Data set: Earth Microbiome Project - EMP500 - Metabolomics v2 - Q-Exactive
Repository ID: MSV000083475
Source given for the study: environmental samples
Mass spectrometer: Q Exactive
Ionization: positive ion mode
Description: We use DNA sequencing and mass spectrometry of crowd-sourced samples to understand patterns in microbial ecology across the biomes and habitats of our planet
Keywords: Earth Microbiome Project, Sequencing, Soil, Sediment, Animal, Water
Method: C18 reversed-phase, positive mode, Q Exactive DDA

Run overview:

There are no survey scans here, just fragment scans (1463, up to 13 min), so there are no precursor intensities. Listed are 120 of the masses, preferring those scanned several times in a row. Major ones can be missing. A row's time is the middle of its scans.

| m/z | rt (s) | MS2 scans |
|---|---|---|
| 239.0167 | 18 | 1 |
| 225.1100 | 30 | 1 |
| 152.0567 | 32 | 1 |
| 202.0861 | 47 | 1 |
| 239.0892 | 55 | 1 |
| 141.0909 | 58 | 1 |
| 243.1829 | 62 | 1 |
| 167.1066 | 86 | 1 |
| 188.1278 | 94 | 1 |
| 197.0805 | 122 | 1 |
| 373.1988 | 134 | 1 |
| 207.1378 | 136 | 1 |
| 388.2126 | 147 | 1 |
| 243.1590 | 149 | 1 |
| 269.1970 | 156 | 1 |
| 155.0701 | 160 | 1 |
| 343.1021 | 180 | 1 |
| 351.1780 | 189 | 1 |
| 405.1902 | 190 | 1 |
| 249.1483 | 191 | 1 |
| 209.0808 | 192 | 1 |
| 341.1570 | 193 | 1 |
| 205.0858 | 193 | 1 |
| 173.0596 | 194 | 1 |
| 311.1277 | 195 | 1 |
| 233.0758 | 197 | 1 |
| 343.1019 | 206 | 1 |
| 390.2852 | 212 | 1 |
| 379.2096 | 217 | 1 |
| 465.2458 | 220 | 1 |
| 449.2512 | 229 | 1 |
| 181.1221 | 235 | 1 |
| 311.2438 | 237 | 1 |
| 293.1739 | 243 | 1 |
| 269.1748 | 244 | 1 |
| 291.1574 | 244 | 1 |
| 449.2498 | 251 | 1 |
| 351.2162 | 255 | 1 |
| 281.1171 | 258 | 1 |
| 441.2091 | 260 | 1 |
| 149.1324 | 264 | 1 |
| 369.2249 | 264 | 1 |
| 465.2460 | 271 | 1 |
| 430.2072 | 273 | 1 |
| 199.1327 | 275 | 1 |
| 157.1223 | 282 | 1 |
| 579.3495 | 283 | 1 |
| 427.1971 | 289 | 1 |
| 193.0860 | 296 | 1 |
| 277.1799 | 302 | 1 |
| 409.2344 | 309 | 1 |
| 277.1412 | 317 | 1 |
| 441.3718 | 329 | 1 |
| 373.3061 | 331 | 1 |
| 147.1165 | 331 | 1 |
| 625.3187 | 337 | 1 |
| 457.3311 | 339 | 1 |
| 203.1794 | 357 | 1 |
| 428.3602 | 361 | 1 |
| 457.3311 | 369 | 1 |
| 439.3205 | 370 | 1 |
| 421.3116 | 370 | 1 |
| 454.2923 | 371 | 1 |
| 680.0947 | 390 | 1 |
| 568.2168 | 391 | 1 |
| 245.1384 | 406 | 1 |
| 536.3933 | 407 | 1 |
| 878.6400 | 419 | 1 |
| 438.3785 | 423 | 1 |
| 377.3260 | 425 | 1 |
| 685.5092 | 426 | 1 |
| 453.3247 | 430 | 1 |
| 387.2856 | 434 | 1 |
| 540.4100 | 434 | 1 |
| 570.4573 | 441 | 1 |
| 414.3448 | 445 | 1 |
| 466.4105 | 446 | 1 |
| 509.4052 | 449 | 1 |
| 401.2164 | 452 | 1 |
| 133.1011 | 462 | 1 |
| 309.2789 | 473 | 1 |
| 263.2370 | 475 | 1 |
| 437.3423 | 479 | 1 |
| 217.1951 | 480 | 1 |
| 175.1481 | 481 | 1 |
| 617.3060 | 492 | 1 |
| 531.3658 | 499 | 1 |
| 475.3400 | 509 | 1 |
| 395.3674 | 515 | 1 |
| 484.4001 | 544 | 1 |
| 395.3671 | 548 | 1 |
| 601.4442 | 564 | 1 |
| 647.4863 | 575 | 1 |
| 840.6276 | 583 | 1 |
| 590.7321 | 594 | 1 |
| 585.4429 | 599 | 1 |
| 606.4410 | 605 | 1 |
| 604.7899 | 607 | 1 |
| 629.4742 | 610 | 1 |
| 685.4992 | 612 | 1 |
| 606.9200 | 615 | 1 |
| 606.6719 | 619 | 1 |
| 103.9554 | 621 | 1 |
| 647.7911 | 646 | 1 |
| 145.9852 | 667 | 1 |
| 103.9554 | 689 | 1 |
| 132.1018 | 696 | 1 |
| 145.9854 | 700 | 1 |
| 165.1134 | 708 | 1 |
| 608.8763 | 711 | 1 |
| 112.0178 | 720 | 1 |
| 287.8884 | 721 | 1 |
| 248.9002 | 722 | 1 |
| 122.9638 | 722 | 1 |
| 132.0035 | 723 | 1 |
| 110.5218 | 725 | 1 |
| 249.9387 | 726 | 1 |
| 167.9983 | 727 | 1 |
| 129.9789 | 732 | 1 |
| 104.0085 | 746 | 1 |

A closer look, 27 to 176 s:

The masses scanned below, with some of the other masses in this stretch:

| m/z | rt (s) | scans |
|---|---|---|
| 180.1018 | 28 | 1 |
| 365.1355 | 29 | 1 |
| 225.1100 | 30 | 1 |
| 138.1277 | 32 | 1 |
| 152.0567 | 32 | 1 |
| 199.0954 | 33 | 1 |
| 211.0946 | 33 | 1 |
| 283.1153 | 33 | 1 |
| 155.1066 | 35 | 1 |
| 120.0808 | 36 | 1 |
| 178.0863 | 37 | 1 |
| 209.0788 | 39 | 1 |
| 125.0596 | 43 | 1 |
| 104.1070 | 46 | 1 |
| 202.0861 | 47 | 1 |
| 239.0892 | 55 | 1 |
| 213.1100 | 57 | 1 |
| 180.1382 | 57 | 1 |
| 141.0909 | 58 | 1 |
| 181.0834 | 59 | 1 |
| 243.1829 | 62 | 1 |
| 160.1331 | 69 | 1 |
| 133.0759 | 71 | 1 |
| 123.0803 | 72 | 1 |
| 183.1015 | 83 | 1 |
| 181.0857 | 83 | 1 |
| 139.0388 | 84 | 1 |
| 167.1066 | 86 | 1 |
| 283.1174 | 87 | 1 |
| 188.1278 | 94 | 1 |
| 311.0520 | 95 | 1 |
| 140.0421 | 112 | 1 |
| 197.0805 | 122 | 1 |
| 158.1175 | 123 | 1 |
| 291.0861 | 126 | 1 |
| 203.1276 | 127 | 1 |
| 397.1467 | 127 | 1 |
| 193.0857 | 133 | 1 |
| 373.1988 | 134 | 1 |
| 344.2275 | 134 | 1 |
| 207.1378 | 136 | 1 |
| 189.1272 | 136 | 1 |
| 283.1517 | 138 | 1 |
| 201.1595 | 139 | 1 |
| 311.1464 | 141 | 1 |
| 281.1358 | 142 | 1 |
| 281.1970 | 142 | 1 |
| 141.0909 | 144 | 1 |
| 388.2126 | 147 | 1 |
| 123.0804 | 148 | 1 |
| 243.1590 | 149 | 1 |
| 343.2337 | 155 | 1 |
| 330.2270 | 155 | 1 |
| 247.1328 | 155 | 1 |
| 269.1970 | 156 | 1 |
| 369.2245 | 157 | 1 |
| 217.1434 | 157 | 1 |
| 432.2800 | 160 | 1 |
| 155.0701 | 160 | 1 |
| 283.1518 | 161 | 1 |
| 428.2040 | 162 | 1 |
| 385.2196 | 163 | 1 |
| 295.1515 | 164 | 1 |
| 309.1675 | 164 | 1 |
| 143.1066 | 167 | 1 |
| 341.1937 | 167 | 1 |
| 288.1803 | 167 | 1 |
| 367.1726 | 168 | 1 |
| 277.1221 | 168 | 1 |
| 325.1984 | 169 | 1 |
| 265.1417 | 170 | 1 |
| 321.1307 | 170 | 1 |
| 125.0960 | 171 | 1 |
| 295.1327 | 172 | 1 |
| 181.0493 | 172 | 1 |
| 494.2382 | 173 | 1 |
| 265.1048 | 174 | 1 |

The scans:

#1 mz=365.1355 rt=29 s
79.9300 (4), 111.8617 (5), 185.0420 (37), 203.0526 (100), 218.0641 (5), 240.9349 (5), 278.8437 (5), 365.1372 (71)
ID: Best ion formula, uncertain: C17H22N3O4S+. The selected precursor is its M+1 isotope peak.

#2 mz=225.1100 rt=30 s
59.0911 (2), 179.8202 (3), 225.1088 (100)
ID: Ion formula C10H18NaO4+; adduct and structure open. This ion alone may not settle the call.

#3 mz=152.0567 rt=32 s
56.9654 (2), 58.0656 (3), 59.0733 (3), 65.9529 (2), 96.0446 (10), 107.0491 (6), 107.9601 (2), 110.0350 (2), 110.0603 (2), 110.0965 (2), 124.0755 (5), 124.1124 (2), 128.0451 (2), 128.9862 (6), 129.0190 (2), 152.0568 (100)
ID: Best ion formula, uncertain: C5H6N5O+.

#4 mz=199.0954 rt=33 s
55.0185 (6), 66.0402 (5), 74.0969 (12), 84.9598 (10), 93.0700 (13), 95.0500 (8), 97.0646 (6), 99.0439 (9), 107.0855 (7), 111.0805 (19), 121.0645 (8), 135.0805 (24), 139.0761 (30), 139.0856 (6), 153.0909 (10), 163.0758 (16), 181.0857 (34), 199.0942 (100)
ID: Precursor loses H2O to 181.0857, CH2O2 to 153.0909, CH2O2 + H2O to 135.0805. Low-mass fragments fit 135.0805 C9H11O+, 121.0645 C8H9O+, 111.0805 C7H11O+, 107.0855 C8H11+, 99.0439 C5H7O2+, 97.0646 C6H9O+, 93.0700 C7H9+. No confident formula. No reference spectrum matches.

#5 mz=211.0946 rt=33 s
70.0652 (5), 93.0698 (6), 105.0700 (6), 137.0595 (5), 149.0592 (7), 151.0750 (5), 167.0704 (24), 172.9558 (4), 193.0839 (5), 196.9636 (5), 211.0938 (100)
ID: Precursor loses H2O to 193.0839. Low-mass fragments fit 167.0704 C9H11O3+, 93.0698 C7H9+, 70.0652 C4H8N+. Often a marker: 70.0652 (proline immonium); isomers are possible. No confident formula. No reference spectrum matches.

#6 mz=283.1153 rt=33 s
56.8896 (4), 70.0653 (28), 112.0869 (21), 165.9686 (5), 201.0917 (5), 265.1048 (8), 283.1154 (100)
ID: Precursor loses H2O to 265.1048. Low-mass fragments fit 112.0869 C5H10N3+, 70.0653 C4H8N+. Often a marker: 70.0653 (proline immonium); isomers are possible. No confident formula. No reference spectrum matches.

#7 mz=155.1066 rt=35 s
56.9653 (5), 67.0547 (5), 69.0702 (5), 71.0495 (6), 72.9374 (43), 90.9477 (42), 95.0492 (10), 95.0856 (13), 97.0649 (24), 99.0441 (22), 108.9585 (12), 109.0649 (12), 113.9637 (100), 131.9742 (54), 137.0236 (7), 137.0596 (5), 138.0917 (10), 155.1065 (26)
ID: Likely formula C9H14O2 ([M+H]+, ion C9H15O2+). Some main peaks are unassigned, so the spectrum may be mixed.

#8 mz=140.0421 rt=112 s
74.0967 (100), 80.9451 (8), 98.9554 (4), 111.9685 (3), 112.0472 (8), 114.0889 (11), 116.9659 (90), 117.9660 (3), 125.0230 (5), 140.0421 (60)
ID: No confident formula. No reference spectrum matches.

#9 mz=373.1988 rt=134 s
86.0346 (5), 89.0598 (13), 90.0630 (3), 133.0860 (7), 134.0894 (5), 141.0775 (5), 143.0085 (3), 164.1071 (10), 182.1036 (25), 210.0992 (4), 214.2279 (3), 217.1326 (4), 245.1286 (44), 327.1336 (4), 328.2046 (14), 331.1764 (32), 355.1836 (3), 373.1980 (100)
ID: Low-mass fragments fit 164.1071 C10H14NO+, 133.0860 C6H13O3+, 89.0598 C4H9O2+. Often a marker: 133.0860 (polyethylene glycol unit), 89.0598 (polyethylene glycol unit); isomers are possible. No confident formula. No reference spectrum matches.

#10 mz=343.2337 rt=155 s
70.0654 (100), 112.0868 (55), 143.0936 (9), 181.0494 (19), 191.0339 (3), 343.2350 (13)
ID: Best ion formula, uncertain: C16H31N4O4+. This ion alone may not settle the call.
Peak assignments:
70.0654: C4H8N+
112.0868: C5H10N3+
181.0494: C9H9O4+
343.2350: precursor

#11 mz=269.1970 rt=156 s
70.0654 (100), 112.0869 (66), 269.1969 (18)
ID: Best ion formula, uncertain: C13H25N4O2+.
Peak assignments:
70.0654: C4H8N+
112.0869: C5H10N3+
269.1969: precursor

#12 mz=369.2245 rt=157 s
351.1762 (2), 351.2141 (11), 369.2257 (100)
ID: Best ion formula, uncertain: C18H34NaO6+.
Peak assignments:
351.2141: C18H32NaO5+ (loss of H2O)
369.2257: precursor

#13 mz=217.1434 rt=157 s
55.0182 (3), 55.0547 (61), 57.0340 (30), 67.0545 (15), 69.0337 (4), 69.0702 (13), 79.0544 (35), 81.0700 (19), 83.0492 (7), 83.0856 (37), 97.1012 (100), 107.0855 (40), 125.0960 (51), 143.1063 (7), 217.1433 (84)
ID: A weak lead: MG 8:0;O, C11H22O5, [M+H-H2O]+.
Peak assignments:
55.0547: C4H7+
57.0340: C3H5O+
67.0545: C5H7+
69.0702: C5H9+
79.0544: C6H7+
81.0700: C6H9+
83.0492: C5H7O+
83.0856: C6H11+
97.1012: C7H13+
107.0855: C8H11+
125.0960: C8H13O+ (loss of C3H8O3)
143.1063: C8H15O2+ (loss of C3H6O2)
217.1433: precursor

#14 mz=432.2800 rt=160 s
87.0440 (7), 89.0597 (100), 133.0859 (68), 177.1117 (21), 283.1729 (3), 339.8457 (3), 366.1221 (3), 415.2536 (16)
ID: Likely Nonaethylene glycol, OCCOCCOCCOCCOCCOCCOCCOCCOCCO (C18H38O10, [M+NH4]+).
Peak assignments:
87.0440: C4H7O2+
89.0597: C4H9O2+ from *CCOCCO
133.0859: C6H13O3+ from *CCOCCOCCO
177.1117: C8H17O4+ from *CCOCCOCCOCCO
415.2536: C18H39O10+ (loss of NH3)
Chance of each structure for C18H38O10 [M+NH4]+:
Nonaethylene glycol, OCCOCCOCCOCCOCCOCCOCCOCCOCCO (88%)
other (12%)

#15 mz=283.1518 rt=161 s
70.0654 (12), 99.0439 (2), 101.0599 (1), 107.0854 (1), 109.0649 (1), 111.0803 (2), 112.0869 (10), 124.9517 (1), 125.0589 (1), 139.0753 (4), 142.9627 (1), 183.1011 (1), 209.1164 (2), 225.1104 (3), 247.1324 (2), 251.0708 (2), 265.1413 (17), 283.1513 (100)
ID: Precursor loses H2O to 265.1413. Candidate ion formulas, none certain: C11H19N6O3+, score 0.51. Top candidate: [M+H]+ of C11H18N6O3. Assuming C11H19N6O3+: fragment formulas: 265.1413 C11H17N6O2+, 125.0589 C7H9O2+, 112.0869 C5H10N3+, 111.0803 C7H11O+, 109.0649 C7H9O+, 101.0599 C5H9O2+, 99.0439 C5H7O2+, 70.0654 C4H8N+. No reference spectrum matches.

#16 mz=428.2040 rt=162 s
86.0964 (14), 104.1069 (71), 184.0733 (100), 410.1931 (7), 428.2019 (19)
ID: Likely the lipid LPC 9:1;O2 (C17H34NO9P, [M+H]+).
Peak assignments:
86.0964: C5H12N+
104.1069: C5H14NO+
184.0733: C5H15NO4P+
410.1931: C17H33NO8P+ (loss of H2O)
428.2019: precursor

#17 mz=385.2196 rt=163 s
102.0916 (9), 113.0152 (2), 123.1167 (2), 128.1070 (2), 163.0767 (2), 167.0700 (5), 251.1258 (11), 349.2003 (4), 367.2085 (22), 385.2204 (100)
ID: Best ion formula, uncertain: C18H34NaO7+.
Peak assignments:
123.1167: C9H15+
167.0700: C9H11O3+
251.1258: C12H20NaO4+
367.2085: C18H32NaO6+ (loss of H2O)
385.2204: precursor

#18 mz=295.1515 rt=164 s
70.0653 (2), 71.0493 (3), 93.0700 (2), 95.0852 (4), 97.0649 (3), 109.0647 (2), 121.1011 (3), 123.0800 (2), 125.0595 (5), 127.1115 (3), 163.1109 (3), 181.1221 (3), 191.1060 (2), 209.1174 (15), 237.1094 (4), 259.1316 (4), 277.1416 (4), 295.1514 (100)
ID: Precursor loses H2O to 277.1416, 2 H2O to 259.1316. Low-mass fragments fit 127.1115 C8H15O+, 125.0595 C7H9O2+, 123.0800 C8H11O+, 109.0647 C7H9O+, 97.0649 C6H9O+, 95.0852 C7H11+, 93.0700 C7H9+, 71.0493 C4H7O+, 70.0653 C4H8N+. Often a marker: 70.0653 (proline immonium); isomers are possible. No confident formula. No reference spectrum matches.

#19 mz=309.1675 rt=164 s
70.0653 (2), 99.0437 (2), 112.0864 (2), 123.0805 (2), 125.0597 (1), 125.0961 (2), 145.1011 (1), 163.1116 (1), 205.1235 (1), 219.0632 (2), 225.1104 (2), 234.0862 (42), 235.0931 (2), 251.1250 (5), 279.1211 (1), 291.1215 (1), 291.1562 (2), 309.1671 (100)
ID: Best ion formula, uncertain: C15H26NaO5+.
Peak assignments:
99.0437: C5H7O2+
123.0805: C8H11O+
125.0961: C8H13O+
235.0931: C11H16NaO4+ (loss of C4H10O)
251.1250: C12H20NaO4+ (loss of C3H6O)
309.1671: precursor

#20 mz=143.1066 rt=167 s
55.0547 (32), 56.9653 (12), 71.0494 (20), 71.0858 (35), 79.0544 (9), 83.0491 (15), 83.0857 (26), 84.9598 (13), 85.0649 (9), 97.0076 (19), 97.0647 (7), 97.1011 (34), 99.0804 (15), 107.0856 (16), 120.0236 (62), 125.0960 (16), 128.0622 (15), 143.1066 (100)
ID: Ion formula C8H15O2+; adduct and structure open.
Peak assignments:
55.0547: C4H7+ (loss of C4H8O2)
71.0494: C4H7O+ (loss of C4H8O)
71.0858: C5H11+ (loss of C3H4O2)
79.0544: C6H7+
83.0491: C5H7O+ (loss of C3H8O)
83.0857: C6H11+ (loss of C2H4O2)
85.0649: C5H9O+ (loss of C3H6O)
97.0647: C6H9O+ (loss of C2H6O)
97.1011: C7H13+ (loss of CH2O2)
99.0804: C6H11O+ (loss of C2H4O)
107.0856: C8H11+ (loss of 2 H2O)
125.0960: C8H13O+ (loss of H2O)
143.1066: precursor
Chance of each structure:
Octane-2,3-dione, CCCCCC(=O)C(C)=O as [M+H]+ (8%)
3,5-dihydroxyoctanal, CCCC(O)CC(O)CC=O as [M+H-H2O]+ (5%)
1,2-dihydroxyoctan-3-one, CCCCCC(=O)C(O)CO as [M+H-H2O]+ (3%)
other (84%)

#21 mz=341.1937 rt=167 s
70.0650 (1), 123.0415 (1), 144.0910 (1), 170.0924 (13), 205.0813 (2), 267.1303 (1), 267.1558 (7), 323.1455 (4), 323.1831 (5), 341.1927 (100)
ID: Best ion formula, uncertain: C16H30NaO6+. A better scan would help confirm this.

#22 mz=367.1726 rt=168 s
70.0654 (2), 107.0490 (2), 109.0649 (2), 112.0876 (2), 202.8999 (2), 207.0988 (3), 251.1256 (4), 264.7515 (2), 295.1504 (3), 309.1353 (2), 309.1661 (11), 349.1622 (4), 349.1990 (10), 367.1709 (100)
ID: Precursor loses H2O to 349.1622. Low-mass fragments fit 109.0649 C7H9O+, 107.0490 C7H7O+, 70.0654 C4H8N+. Often a marker: 70.0654 (proline immonium); isomers are possible. No confident formula. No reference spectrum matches.

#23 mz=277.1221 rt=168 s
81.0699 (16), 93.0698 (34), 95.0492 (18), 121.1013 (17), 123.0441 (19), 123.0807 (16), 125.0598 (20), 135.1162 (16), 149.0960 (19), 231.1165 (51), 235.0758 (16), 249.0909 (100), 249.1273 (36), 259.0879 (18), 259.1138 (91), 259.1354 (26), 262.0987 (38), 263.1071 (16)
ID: Precursor loses CO to 249.1273, C2H4 to 249.0909, C3H6 to 235.0758, CH2O2 to 231.1165. Low-mass fragments fit 135.1162 C10H15+, 125.0598 C7H9O2+, 123.0807 C8H11O+, 95.0492 C6H7O+, 93.0698 C7H9+, 81.0699 C6H9+. No confident formula. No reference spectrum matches.

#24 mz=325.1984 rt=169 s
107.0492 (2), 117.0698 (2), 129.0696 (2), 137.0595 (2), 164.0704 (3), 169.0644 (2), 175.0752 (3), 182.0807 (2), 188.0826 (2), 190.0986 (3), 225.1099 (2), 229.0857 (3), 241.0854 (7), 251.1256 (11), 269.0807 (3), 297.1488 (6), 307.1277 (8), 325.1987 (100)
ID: Low-mass fragments fit 129.0696 C10H9+, 117.0698 C9H9+, 107.0492 C7H7O+. No confident formula. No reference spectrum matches.

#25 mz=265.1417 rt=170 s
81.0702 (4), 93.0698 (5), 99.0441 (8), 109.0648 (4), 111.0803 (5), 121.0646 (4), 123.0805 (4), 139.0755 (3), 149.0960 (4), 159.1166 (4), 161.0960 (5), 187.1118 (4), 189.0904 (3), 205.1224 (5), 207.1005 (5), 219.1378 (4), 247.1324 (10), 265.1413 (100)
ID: Low-mass fragments fit 159.1166 C12H15+, 149.0960 C10H13O+, 139.0755 C8H11O2+, 123.0805 C8H11O+, 121.0646 C8H9O+, 111.0803 C7H11O+, 109.0648 C7H9O+, 99.0441 C5H7O2+, 93.0698 C7H9+, 81.0702 C6H9+. No confident formula. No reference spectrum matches.

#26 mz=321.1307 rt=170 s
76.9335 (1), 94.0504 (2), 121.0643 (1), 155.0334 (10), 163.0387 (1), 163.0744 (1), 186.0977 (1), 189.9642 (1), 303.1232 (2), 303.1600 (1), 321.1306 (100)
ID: Best ion formula, uncertain: C15H22NaO6+.
Peak assignments:
121.0643: C8H9O+
155.0334: C7H7O4+
163.0387: C9H7O3+
163.0744: C10H11O2+
321.1306: precursor

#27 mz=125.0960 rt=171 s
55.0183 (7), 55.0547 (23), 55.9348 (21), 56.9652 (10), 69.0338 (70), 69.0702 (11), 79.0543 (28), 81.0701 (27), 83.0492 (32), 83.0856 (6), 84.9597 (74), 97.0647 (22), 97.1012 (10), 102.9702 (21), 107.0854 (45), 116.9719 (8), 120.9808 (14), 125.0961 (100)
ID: Likely formula C8H12O ([M+H]+, ion C8H13O+).
Peak assignments:
55.0183: C3H3O+ (loss of C5H10)
55.0547: C4H7+ (loss of C4H6O)
69.0338: C4H5O+ (loss of C4H8)
69.0702: C5H9+ (loss of C3H4O)
79.0543: C6H7+ (loss of C2H6O)
81.0701: C6H9+ (loss of C2H4O)
83.0492: C5H7O+ (loss of C3H6)
83.0856: C6H11+ (loss of C2H2O)
97.0647: C6H9O+ (loss of C2H4)
97.1012: C7H13+ (loss of CO)
107.0854: C8H11+ (loss of H2O)
125.0961: precursor
Chance of each structure for C8H12O [M+H]+:
3,6-dimethylcyclohex-3-en-1-one, CC1=CCC(C)C(=O)C1 (5%)
4,5-dimethylcyclohex-3-en-1-one, CC1=CCC(=O)CC1C (4%)
3,5-Dimethyl-2-cyclohexen-1-one, CC1=CC(=O)CC(C)C1 (3%)
other (88%)

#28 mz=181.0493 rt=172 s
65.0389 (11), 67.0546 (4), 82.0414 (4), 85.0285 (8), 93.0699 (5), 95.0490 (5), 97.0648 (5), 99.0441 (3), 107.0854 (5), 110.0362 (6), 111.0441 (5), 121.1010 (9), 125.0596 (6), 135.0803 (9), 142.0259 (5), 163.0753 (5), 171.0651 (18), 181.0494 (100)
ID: Tentatively Syringic acid, COc1cc(C(=O)O)cc(OC)c1O (C9H10O5, [M+H-H2O]+).
Peak assignments:
65.0389: C5H5+
67.0546: C5H7+
85.0285: C4H5O2+ (loss of C5H4O2)
93.0699: C7H9+ (loss of C2O4)
95.0490: C6H7O+ (loss of C3H2O3)
97.0648: C6H9O+ (loss of C3O3)
99.0441: C5H7O2+ (loss of C4H2O2)
110.0362: C6H6O2+•
111.0441: C6H7O2+ (loss of C3H2O2)
125.0596: C7H9O2+ (loss of C2O2)
142.0259: C6H6O4+•
181.0494: precursor
Chance of each structure for C9H10O5 [M+H-H2O]+:
Syringic acid, COc1cc(C(=O)O)cc(OC)c1O (56%)
3-Hydroxy-4,5-dimethoxybenzoic acid, COc1cc(C(=O)O)cc(O)c1OC (5%)
other (39%)

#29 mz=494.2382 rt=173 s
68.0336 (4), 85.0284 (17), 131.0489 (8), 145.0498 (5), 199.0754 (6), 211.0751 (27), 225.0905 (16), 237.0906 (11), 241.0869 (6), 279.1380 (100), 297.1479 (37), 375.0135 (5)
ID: Likely formula C25H32O9 ([M+NH4]+, ion C25H36NO9+).
Peak assignments:
85.0284: C4H5O2+
131.0489: C9H7O+
145.0498: C6H9O4+
199.0754: C13H11O2+
211.0751: C14H11O2+
225.0905: C15H13O2+
237.0906: C16H13O2+
297.1479: C19H21O3+

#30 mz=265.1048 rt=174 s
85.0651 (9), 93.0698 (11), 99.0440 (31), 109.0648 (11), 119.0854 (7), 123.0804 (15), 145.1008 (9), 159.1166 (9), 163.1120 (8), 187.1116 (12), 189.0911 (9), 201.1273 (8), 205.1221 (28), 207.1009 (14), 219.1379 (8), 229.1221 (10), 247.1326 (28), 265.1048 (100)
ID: Likely formula C12H18O5 ([M+Na]+, ion C12H18NaO5+).
Peak assignments:
85.0651: C5H9O+
93.0698: C7H9+
99.0440: C5H7O2+
109.0648: C7H9O+
119.0854: C9H11+
123.0804: C8H11O+
145.1008: C11H13+
163.1120: C11H15O+
189.0911: C12H13O2+
207.1009: C12H15O3+
265.1048: precursor

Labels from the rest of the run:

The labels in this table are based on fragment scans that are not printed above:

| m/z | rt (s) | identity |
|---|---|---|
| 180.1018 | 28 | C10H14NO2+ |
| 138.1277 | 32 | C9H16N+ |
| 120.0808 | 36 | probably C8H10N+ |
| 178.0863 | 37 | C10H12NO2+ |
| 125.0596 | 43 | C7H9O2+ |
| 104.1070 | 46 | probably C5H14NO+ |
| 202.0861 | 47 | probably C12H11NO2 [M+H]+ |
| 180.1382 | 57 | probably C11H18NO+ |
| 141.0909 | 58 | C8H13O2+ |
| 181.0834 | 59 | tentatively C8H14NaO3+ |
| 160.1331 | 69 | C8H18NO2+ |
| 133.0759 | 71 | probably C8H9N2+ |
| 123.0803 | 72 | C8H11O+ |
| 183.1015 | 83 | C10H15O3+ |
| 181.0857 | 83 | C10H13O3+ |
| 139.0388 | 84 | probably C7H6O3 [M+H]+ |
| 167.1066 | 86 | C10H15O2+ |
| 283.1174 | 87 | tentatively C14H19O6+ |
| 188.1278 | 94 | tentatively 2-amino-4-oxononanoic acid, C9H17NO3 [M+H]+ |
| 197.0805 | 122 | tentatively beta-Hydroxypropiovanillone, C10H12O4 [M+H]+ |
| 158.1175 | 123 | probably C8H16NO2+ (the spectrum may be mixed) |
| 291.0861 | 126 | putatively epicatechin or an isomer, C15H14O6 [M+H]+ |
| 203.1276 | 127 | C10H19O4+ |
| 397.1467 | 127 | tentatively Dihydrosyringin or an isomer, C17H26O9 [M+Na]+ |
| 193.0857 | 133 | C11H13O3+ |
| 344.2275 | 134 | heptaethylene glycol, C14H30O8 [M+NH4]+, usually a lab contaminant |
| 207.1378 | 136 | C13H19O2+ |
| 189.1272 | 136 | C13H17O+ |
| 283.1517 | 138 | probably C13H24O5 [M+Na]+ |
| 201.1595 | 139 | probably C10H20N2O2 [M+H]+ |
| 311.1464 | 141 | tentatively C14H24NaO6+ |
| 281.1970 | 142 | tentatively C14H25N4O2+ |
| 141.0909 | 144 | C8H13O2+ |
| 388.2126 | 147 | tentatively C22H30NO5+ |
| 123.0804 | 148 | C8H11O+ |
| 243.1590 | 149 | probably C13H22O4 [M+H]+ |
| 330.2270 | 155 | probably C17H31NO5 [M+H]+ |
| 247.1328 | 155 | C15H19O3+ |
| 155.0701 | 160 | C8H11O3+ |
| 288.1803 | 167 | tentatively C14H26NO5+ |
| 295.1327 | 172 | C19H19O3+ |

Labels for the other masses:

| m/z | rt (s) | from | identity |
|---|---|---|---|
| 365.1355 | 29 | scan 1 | perhaps an isotope peak of C17H22N3O4S+ |
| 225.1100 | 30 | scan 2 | probably C10H18NaO4+ |
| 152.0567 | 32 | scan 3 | tentatively C5H6N5O+ |
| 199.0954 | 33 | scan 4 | not assigned |
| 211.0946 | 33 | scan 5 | not assigned |
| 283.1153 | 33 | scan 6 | not assigned |
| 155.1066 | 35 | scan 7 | probably C9H14O2 [M+H]+ (the spectrum may be mixed) |
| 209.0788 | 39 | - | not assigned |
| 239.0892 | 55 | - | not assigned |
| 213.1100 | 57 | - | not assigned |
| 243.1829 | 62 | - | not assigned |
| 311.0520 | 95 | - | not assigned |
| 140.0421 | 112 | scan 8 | not assigned |
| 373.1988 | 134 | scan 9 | not assigned |
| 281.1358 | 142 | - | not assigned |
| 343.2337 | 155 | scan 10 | tentatively C16H31N4O4+ |
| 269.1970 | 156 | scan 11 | tentatively C13H25N4O2+ |
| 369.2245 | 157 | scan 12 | tentatively C18H34NaO6+ |
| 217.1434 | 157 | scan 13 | tentatively MG 8:0;O, C11H22O5 [M+H-H2O]+ |
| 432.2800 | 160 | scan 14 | likely Nonaethylene glycol, C18H38O10 [M+NH4]+, usually a lab contaminant |
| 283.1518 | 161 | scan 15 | not assigned |
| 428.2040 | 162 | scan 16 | likely LPC 9:1;O2, C17H34NO9P [M+H]+ |
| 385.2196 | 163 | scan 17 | tentatively C18H34NaO7+ |
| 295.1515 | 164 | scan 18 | not assigned |
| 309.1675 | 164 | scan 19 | tentatively C15H26NaO5+ |
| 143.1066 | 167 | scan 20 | C8H15O2+ |
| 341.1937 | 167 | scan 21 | tentatively C16H30NaO6+ |
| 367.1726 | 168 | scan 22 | not assigned |
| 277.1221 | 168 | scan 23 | not assigned |
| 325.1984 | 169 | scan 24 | not assigned |
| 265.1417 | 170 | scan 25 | not assigned |
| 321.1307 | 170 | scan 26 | tentatively C15H22NaO6+ |
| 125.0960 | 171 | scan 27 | probably C8H12O [M+H]+ |
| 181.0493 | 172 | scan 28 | tentatively Syringic acid, C9H10O5 [M+H-H2O]+ |
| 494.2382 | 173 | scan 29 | probably C25H32O9 [M+NH4]+ |
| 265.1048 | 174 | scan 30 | probably C12H18O5 [M+Na]+ |